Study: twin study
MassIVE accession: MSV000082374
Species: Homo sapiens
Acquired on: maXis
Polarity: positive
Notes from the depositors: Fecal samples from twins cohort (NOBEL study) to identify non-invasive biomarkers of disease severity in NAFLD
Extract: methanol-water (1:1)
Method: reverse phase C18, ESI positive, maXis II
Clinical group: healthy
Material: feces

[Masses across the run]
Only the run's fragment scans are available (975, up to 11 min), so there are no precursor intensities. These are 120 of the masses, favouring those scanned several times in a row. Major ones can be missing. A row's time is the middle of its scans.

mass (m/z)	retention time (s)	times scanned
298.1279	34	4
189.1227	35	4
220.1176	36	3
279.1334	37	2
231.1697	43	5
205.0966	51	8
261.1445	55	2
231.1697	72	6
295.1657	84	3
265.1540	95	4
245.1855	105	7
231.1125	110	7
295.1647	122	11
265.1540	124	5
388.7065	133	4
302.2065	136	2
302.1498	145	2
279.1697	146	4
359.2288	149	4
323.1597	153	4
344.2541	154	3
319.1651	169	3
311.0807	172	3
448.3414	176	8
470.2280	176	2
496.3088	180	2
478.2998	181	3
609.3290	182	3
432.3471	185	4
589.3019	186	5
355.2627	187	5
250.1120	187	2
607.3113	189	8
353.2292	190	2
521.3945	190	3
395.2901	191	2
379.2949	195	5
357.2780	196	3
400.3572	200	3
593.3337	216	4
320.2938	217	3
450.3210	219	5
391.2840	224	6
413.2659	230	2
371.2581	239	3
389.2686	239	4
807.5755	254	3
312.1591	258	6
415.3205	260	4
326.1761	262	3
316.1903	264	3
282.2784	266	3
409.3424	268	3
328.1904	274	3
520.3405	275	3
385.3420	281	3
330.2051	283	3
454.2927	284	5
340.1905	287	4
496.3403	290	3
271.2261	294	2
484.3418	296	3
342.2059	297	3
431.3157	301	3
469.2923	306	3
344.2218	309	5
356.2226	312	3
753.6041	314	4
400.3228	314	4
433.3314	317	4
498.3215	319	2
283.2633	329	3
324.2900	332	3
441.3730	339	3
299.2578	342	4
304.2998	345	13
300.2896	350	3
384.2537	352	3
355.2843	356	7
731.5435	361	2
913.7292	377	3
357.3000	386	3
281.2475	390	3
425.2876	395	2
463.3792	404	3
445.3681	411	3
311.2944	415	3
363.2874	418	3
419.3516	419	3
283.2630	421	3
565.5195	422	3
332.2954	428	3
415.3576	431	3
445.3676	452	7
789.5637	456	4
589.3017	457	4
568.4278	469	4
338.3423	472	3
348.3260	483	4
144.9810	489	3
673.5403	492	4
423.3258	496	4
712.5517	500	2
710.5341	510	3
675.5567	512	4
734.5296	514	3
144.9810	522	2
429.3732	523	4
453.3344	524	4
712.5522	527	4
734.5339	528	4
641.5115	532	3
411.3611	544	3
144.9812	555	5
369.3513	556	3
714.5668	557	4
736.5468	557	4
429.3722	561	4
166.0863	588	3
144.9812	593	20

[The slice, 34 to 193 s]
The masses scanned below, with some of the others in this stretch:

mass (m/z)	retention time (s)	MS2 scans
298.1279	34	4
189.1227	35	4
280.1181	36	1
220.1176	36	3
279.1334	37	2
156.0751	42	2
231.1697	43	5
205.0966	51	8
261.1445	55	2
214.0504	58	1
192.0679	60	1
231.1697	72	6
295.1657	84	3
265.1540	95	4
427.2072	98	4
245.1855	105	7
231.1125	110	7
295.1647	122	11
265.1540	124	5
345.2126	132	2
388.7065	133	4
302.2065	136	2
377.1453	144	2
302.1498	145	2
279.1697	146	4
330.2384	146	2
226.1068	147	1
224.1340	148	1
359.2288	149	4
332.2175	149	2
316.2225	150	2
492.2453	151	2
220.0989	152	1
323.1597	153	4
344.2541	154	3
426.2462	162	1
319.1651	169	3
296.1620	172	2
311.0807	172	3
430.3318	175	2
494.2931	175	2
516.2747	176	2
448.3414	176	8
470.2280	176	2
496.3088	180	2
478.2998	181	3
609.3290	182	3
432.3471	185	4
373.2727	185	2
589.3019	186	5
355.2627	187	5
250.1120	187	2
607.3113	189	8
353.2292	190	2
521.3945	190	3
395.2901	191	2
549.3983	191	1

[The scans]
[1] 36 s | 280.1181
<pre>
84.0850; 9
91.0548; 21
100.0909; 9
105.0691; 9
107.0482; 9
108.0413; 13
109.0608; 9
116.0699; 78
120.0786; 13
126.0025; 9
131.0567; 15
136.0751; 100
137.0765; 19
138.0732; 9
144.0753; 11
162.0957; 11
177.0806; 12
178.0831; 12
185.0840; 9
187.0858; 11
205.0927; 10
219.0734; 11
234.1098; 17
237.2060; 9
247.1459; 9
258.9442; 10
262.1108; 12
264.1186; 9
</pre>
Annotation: Likely formula C14H17NO5 ([M+H]+, ion C14H18NO5+).
Peak assignments:
- 136.0751: C8H10NO+ (C6H8O4 lost)
- 116.0699: C5H10NO2+ (C9H8O3 lost)
- 107.0482: C7H7O+ (C7H11NO4 lost)
- 105.0691: C8H9+ (C6H9NO5 lost)
- 91.0548: C7H7+ (C7H11NO5 lost)

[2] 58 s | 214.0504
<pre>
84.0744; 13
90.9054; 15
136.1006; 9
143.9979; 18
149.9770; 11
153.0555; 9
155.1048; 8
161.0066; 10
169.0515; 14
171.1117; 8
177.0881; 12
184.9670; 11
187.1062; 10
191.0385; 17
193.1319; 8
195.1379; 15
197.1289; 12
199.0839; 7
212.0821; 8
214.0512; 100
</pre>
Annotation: Ion formula C7H13NNaO3S+; adduct and structure open. This ion alone may not settle the call.

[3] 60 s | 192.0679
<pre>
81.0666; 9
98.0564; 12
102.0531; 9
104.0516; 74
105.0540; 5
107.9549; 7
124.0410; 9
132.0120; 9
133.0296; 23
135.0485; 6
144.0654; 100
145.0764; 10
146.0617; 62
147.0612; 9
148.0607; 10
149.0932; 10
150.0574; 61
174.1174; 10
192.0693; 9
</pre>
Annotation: Likely N-acetyl-dl-methionine, CSCCC(NC(C)=O)C(=O)O (C7H13NO3S, [M+H]+). Likely class: Carboxylic acids and derivatives.
Candidates for C7H13NO3S [M+H]+, with the chance of each:
- N-acetyl-dl-methionine, CSCCC(NC(C)=O)C(=O)O 0.86
- something else 0.14
Peak assignments:
- 192.0693: C7H14NO3S+ precursor
- 150.0574: C5H12NO2S+ (C2H2O lost)
- 146.0617: C6H12NOS+ (CH2O2 lost)
- 144.0654: C6H10NO3+ (CH4S lost)
- 124.0410: C3H10NO2S+ (C4H4O lost)
- 104.0516: C4H10NS+ (C3H4O3 lost)

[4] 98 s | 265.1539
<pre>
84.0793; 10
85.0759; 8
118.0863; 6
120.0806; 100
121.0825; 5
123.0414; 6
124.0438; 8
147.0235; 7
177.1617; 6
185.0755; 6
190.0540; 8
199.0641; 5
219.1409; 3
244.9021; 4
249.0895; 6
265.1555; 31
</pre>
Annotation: Likely formula C14H20N2O3 ([M+H]+, ion C14H21N2O3+). Likely class: Carboxylic acids and derivatives. This scan alone may not settle the call.
Peak assignments:
- 265.1555: C14H21N2O3+ precursor
- 120.0806: C8H10N+ (C6H11NO3 lost)
- 118.0863: C5H12NO2+ (C9H9NO lost)
- 85.0759: C4H9N2+ (C10H12O3 lost)

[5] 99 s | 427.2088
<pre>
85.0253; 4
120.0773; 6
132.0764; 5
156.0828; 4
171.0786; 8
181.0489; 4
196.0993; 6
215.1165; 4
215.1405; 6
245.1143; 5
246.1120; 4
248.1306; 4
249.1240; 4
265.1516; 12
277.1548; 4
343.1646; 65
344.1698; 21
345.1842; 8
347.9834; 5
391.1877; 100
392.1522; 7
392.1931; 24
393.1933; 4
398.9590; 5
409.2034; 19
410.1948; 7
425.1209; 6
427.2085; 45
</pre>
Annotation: Tentative composition C23H32NaO6+.
Peak assignments:
- 427.2085: C23H32NaO6+ precursor
- 277.1548: C18H22NaO+ (C5H10O5 lost)
- 249.1240: C16H18NaO+ (C7H14O5 lost)
- 245.1143: C13H18NaO3+ (C10H14O3 lost)
- 215.1405: C13H20NaO+
- 181.0489: C9H9O4+
- 171.0786: C12H11O+
- 85.0253: C2H6NaO2+

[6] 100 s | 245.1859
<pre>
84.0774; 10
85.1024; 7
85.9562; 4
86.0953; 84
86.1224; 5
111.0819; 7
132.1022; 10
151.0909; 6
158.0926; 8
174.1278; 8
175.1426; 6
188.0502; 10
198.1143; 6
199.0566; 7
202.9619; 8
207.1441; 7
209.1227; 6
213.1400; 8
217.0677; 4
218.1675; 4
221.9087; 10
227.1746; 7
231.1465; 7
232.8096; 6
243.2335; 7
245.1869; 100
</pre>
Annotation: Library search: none. Ranked ion formulas (unconfirmed): C12H25N2O3+, score 0.62. The first would be C12H24N2O3 as [M+H]+. Under C12H25N2O3+: assigned product ions: 227.1746 C12H23N2O2+, 175.1426 C8H19N2O2+, 174.1278 C12H16N+, 132.1022 C6H14NO2+, 86.0953 C5H12N+.

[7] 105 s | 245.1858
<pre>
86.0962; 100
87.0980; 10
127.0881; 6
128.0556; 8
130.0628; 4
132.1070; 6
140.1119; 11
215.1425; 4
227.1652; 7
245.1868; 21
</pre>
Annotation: Tentatively Leucylleucine, CC(C)CC(N)C(=O)NC(CC(C)C)C(=O)O or a related isomer (C12H24N2O3, [M+H]+). Likely class: Carboxylic acids and derivatives.
Candidates for C12H24N2O3 [M+H]+, with the chance of each:
- Leucylleucine, CC(C)CC(N)C(=O)NC(CC(C)C)C(=O)O 0.30
- H-Leu-Ile-OH, CCC(C)C(NC(=O)C(N)CC(C)C)C(=O)O 0.05
- something else 0.65
Peak assignments:
- 245.1868: C12H25N2O3+ precursor
- 86.0962: C5H12N+ (C7H13NO3 lost)

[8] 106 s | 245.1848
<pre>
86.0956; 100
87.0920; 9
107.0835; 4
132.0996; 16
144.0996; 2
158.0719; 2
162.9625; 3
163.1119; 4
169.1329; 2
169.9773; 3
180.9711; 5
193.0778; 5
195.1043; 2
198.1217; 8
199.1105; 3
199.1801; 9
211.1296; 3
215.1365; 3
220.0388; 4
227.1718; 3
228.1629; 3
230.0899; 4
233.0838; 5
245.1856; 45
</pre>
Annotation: Likely formula C12H24N2O3 ([M+H]+, ion C12H25N2O3+). This scan alone may not settle the call.
Candidates for C12H24N2O3 [M+H]+, with the chance of each:
- Leucylleucine, CC(C)CC(N)C(=O)NC(CC(C)C)C(=O)O 0.27
- H-Leu-Ile-OH, CCC(C)C(NC(=O)C(N)CC(C)C)C(=O)O 0.05
- something else 0.68
Peak assignments:
- 245.1856: C12H25N2O3+ precursor
- 199.1801: C11H23N2O+ (CH2O2 lost)
- 87.0920: C4H11N2+ (C8H14O3 lost)
- 86.0956: C5H12N+ (C7H13NO3 lost)

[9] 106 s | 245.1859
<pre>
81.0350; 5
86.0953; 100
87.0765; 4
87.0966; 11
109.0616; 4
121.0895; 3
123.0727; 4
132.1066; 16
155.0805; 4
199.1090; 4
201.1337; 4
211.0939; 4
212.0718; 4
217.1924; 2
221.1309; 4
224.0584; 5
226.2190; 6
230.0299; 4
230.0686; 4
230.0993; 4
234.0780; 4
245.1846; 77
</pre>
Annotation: Tentatively Leucylleucine, CC(C)CC(N)C(=O)NC(CC(C)C)C(=O)O or a related isomer (C12H24N2O3, [M+H]+). Likely class: Carboxylic acids and derivatives.
Candidates for C12H24N2O3 [M+H]+, with the chance of each:
- Leucylleucine, CC(C)CC(N)C(=O)NC(CC(C)C)C(=O)O 0.22
- H-Leu-Ile-OH, CCC(C)C(NC(=O)C(N)CC(C)C)C(=O)O 0.07
- 2-(2-aminohexanoylamino)-4-methylpentanoic acid, CCCCC(N)C(=O)NC(CC(C)C)C(=O)O 0.03
- H-Ile-Leu-OH, CCC(C)C(N)C(=O)NC(CC(C)C)C(=O)O 0.03
- something else 0.65
Peak assignments:
- 245.1846: C12H25N2O3+ precursor
- 86.0953: C5H12N+ (C7H13NO3 lost)

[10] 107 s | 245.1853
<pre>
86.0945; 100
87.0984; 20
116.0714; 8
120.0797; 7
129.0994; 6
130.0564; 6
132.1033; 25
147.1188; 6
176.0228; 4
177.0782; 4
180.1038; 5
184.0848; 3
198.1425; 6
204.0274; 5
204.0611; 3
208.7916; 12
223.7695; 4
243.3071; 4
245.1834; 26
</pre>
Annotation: Ion formula C12H25N2O3+; adduct and structure open. This scan alone may not settle the call. Much of the strong signal is not assigned to this ion.

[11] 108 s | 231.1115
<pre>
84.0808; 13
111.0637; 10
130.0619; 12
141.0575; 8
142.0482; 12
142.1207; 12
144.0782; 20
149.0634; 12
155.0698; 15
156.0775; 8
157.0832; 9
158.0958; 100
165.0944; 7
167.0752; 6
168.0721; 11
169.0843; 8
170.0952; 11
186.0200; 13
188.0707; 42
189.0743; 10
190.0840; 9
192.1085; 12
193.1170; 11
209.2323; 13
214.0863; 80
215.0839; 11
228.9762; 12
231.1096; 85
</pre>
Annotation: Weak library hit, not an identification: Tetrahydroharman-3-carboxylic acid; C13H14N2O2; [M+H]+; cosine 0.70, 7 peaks. Ranked ion formulas (unconfirmed): C13H15N2O2+, score 0.92. The first would be C13H14N2O2 as [M+H]+. Under C13H15N2O2+: fragments: 214.0863 C13H12NO2+, 188.0707 C11H10NO2+, 170.0952 C12H12N+, 158.0958 C11H12N+, 84.0808 C5H10N+.

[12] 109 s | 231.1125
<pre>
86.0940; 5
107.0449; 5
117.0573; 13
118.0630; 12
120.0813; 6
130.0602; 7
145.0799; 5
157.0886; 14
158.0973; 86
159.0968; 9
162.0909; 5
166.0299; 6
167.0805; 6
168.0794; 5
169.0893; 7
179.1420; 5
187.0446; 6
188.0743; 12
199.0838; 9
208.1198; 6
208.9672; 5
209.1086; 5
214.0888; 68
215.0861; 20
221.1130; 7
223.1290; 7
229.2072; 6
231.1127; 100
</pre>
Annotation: Ion formula C13H15N2O2+; adduct and structure open.

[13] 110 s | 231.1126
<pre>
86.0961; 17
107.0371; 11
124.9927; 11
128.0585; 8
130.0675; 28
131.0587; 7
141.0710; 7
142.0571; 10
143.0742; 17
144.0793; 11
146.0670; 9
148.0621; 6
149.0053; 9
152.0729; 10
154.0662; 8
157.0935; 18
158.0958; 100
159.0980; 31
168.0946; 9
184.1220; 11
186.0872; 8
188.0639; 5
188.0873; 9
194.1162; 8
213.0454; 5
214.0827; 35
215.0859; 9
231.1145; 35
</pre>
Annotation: Tentatively Tetrahydroharman-3-carboxylic acid, CC1NC(C(=O)O)Cc2c1[nH]c1ccccc21 or a related isomer (C13H14N2O2, [M+H]+).

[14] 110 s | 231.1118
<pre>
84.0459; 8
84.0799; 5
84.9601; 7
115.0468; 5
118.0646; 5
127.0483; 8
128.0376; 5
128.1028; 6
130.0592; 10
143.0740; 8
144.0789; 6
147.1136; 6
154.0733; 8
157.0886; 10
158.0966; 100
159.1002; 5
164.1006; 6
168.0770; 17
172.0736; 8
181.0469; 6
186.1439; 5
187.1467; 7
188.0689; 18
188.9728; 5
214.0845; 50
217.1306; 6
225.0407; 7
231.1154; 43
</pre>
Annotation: Likely formula C13H14N2O2 ([M+H]+, ion C13H15N2O2+). This scan alone may not settle the call.
Candidates for C13H14N2O2 [M+H]+, with the chance of each:
- Tetrahydroharman-3-carboxylic acid, CC1NC(C(=O)O)Cc2c1[nH]c1ccccc21 0.29
- something else 0.71
Peak assignments:
- 214.0845: C13H12NO2+ (NH3 lost)
- 188.0689: C11H10NO2+ (C2H5N lost)
- 158.0966: C11H12N+ (C2H3NO2 lost)
- 118.0646: C8H8N+ (C5H7NO2 lost)
- 84.0799: C5H10N+ (C8H5NO2 lost)

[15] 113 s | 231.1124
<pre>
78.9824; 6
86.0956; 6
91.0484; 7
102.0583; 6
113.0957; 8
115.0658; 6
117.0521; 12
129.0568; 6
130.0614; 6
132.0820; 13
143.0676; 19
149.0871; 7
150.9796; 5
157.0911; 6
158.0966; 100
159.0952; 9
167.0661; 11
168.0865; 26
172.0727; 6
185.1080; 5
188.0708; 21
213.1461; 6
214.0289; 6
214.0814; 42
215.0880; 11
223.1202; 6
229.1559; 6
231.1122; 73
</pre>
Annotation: Likely formula C13H14N2O2 ([M+H]+, ion C13H15N2O2+).

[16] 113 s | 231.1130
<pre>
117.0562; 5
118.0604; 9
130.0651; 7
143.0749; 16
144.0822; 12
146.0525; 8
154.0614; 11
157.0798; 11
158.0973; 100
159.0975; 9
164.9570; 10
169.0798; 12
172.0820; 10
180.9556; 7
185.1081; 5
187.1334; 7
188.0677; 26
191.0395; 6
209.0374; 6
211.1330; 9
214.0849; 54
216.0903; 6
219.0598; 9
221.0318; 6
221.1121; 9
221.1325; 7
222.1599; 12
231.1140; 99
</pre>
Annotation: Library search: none. No confident formula. Neutral losses: NH3 to 214.0849. Small ions: 130.0651 C9H8N+.

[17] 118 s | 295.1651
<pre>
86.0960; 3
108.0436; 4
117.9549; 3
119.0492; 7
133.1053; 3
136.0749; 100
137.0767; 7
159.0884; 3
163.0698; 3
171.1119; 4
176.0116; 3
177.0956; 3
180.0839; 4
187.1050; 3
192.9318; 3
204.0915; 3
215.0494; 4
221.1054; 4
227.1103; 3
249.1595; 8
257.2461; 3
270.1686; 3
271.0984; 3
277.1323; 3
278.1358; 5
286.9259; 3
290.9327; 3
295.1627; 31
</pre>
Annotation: Tentatively H-Tyr-Leu-OH, CC(C)CC(NC(=O)C(N)Cc1ccc(O)cc1)C(=O)O or a related isomer (C15H22N2O4, [M+H]+).
Peak assignments:
- 295.1627: C15H23N2O4+ precursor
- 278.1358: C15H20NO4+ (NH3 lost)
- 249.1595: C14H21N2O2+ (CH2O2 lost)
- 136.0749: C8H10NO+ (C7H13NO3 lost)
- 119.0492: C8H7O+ (C7H16N2O3 lost)
- 108.0436: C6H6NO+ (C9H17NO3 lost)

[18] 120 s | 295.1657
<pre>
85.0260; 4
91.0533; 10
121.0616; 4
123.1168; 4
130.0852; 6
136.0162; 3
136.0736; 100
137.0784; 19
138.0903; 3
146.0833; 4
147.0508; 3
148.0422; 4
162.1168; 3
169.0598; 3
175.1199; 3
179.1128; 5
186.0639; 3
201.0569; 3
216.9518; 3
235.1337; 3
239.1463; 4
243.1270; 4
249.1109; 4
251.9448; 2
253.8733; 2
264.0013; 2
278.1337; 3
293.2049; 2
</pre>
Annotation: Ion formula C15H23N2O4+; adduct and structure open.

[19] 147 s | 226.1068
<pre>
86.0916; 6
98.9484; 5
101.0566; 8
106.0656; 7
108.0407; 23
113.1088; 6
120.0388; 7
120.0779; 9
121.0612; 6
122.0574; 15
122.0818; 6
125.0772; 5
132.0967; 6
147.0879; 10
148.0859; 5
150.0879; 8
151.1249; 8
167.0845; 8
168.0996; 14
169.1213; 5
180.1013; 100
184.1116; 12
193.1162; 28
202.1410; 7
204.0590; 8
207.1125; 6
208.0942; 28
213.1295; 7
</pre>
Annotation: Likely formula C11H15NO4 ([M+H]+, ion C11H16NO4+).
Peak assignments:
- 180.1013: C10H14NO2+ (CH2O2 lost)
- 106.0656: C7H8N+ (C4H8O4 lost)

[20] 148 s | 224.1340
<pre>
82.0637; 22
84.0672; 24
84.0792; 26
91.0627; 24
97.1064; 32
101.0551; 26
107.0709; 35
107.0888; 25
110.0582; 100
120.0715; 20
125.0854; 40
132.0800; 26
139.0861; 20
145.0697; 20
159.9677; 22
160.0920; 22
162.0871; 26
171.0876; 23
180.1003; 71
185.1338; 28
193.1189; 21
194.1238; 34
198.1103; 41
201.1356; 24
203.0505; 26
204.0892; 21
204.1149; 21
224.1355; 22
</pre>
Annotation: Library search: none. No confident formula. Neutral losses: CH2O to 194.1238.

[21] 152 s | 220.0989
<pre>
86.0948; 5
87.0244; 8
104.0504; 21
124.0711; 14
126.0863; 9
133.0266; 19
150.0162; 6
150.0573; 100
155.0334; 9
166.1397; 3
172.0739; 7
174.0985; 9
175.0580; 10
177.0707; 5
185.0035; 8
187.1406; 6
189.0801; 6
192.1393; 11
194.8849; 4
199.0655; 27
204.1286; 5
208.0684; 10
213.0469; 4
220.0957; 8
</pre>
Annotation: Ion formula C9H18NO3S+; adduct and structure open. This scan alone may not settle the call.

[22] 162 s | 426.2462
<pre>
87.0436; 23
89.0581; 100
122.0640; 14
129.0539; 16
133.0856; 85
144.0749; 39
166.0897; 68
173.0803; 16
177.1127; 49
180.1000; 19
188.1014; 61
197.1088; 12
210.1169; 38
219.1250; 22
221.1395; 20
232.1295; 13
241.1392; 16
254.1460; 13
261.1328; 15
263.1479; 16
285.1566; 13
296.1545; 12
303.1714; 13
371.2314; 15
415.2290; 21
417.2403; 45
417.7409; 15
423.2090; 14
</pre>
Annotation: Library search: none. No confident formula. Small ions: 133.0856 C6H13O3+, 87.0436 C4H7O2+. Commonly read as 133.0856 (polyethylene glycol unit), though other structures fit.

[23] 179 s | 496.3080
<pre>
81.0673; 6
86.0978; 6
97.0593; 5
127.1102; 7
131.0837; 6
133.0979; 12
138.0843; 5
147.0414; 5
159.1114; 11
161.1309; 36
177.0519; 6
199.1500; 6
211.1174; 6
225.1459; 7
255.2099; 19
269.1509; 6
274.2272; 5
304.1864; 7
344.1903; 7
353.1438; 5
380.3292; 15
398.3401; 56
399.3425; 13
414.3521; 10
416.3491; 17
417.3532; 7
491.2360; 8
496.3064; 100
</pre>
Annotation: Tentative composition C27H46NO5S+. Likely class: Steroids and steroid derivatives.
Candidates for C27H45NO5S [M+H]+, with the chance of each:
- CC(C)CCCC(C)C1CCC2C3CC(=NO)C4=CC(OS(=O)(=O)O)CCC4(C)C3CCC12C 0.32
- CC1CCC2(NC1)OC1CC3C4CCC5CC(OS(=O)(=O)O)CCC5(C)C4CCC3(C)C1C2C (in silico) 0.03
- something else 0.65
Peak assignments:
- 496.3064: C27H46NO5S+ precursor
- 416.3491: C27H46NO2+ (SO3 lost)
- 398.3401: C27H44NO+ (H2O4S lost)
- 269.1509: C18H21O2+
- 255.2099: C19H27+
- 199.1500: C12H23S+
- 161.1309: C12H17+
- 127.1102: C8H15O+

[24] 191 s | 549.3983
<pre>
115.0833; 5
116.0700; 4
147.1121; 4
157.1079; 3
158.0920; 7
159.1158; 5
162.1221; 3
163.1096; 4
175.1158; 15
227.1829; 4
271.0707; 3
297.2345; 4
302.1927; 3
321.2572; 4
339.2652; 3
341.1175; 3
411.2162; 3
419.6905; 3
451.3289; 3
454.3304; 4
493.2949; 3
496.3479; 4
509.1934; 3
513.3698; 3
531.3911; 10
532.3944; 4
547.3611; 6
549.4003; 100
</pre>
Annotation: Tentative composition C30H53N4O5+.
Peak assignments:
- 549.4003: C30H53N4O5+ precursor
- 531.3911: C30H51N4O4+ (H2O lost)
- 496.3479: C30H46N3O3+ (2 H2O + NH3 lost)
- 454.3304: C29H44NO3+
- 451.3289: C29H43N2O2+
- 271.0707: C14H11N2O4+
- 163.1096: C9H13N3+•
- 162.1221: C6H16N3O2+
- 159.1158: C12H15+
- 158.0920: C6H12N3O2+
- 157.1079: C6H13N4O+
- 147.1121: C6H15N2O2+
- 116.0700: C5H10NO2+

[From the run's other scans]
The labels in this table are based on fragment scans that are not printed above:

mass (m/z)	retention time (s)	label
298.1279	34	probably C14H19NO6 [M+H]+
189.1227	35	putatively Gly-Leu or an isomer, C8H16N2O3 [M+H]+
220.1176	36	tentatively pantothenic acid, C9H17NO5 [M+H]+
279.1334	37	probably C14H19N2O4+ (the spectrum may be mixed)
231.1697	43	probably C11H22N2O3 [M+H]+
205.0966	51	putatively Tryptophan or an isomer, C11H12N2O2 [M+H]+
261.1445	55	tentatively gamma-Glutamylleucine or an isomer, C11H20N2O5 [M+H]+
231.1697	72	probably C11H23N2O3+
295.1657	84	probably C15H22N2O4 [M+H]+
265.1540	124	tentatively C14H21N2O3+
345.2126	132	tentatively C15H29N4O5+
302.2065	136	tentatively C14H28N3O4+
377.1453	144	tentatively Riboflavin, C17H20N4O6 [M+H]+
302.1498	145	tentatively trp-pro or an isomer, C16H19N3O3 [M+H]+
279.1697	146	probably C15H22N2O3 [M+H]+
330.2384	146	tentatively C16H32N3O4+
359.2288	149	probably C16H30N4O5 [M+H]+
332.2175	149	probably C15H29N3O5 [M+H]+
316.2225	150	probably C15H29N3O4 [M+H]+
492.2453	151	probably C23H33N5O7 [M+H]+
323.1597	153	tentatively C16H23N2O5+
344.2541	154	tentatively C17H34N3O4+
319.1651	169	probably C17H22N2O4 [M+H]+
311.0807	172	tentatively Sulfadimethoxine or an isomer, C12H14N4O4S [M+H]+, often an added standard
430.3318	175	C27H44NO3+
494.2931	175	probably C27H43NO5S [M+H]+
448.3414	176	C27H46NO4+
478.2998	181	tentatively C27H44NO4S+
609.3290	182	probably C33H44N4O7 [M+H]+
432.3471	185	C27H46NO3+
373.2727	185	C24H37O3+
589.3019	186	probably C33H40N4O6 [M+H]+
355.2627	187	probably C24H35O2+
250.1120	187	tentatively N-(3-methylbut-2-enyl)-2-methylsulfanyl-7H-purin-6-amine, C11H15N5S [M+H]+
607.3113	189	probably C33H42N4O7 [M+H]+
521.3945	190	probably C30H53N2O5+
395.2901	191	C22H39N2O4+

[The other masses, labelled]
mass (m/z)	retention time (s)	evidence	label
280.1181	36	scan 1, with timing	probably [M+H-H2O]+ of the molecule that gives 298.1279 (C14H19NO6)
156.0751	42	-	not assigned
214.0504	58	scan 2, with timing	probably [M+Na]+ of the molecule that gives 192.0679 (likely N-acetyl-dl-methionine)
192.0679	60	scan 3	likely N-acetyl-dl-methionine, C7H13NO3S [M+H]+
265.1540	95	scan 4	probably C14H20N2O3 [M+H]+
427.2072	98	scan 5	tentatively C23H32NaO6+
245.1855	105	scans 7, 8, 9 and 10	tentatively Leucylleucine or an isomer, C12H24N2O3 [M+H]+
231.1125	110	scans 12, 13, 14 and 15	tentatively Tetrahydroharman-3-carboxylic acid or an isomer, C13H14N2O2 [M+H]+
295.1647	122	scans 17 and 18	tentatively H-Tyr-Leu-OH or an isomer, C15H22N2O4 [M+H]+
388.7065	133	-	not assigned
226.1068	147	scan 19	probably C11H15NO4 [M+H]+
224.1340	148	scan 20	not assigned
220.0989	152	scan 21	probably C9H18NO3S+
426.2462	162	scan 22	not assigned
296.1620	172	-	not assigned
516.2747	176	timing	probably [M+Na]+ of the molecule that gives 494.2931 (C27H43NO5S)
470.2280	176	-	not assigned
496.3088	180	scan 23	tentatively C27H46NO5S+
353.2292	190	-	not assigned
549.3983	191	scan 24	tentatively C30H53N4O5+

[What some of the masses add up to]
- At 34 s, 2 masses probably come from one molecule, C14H19NO6: 298.1279 [M+H]+ and 280.1181 [M+H-H2O]+.
- At 60 s, 2 masses probably come from one molecule, likely N-acetyl-dl-methionine (C7H13NO3S): 192.0679 [M+H]+ and 214.0504 [M+Na]+.
- At 175 s, 2 masses probably come from one molecule, C27H43NO5S: 494.2931 [M+H]+ and 516.2747 [M+Na]+.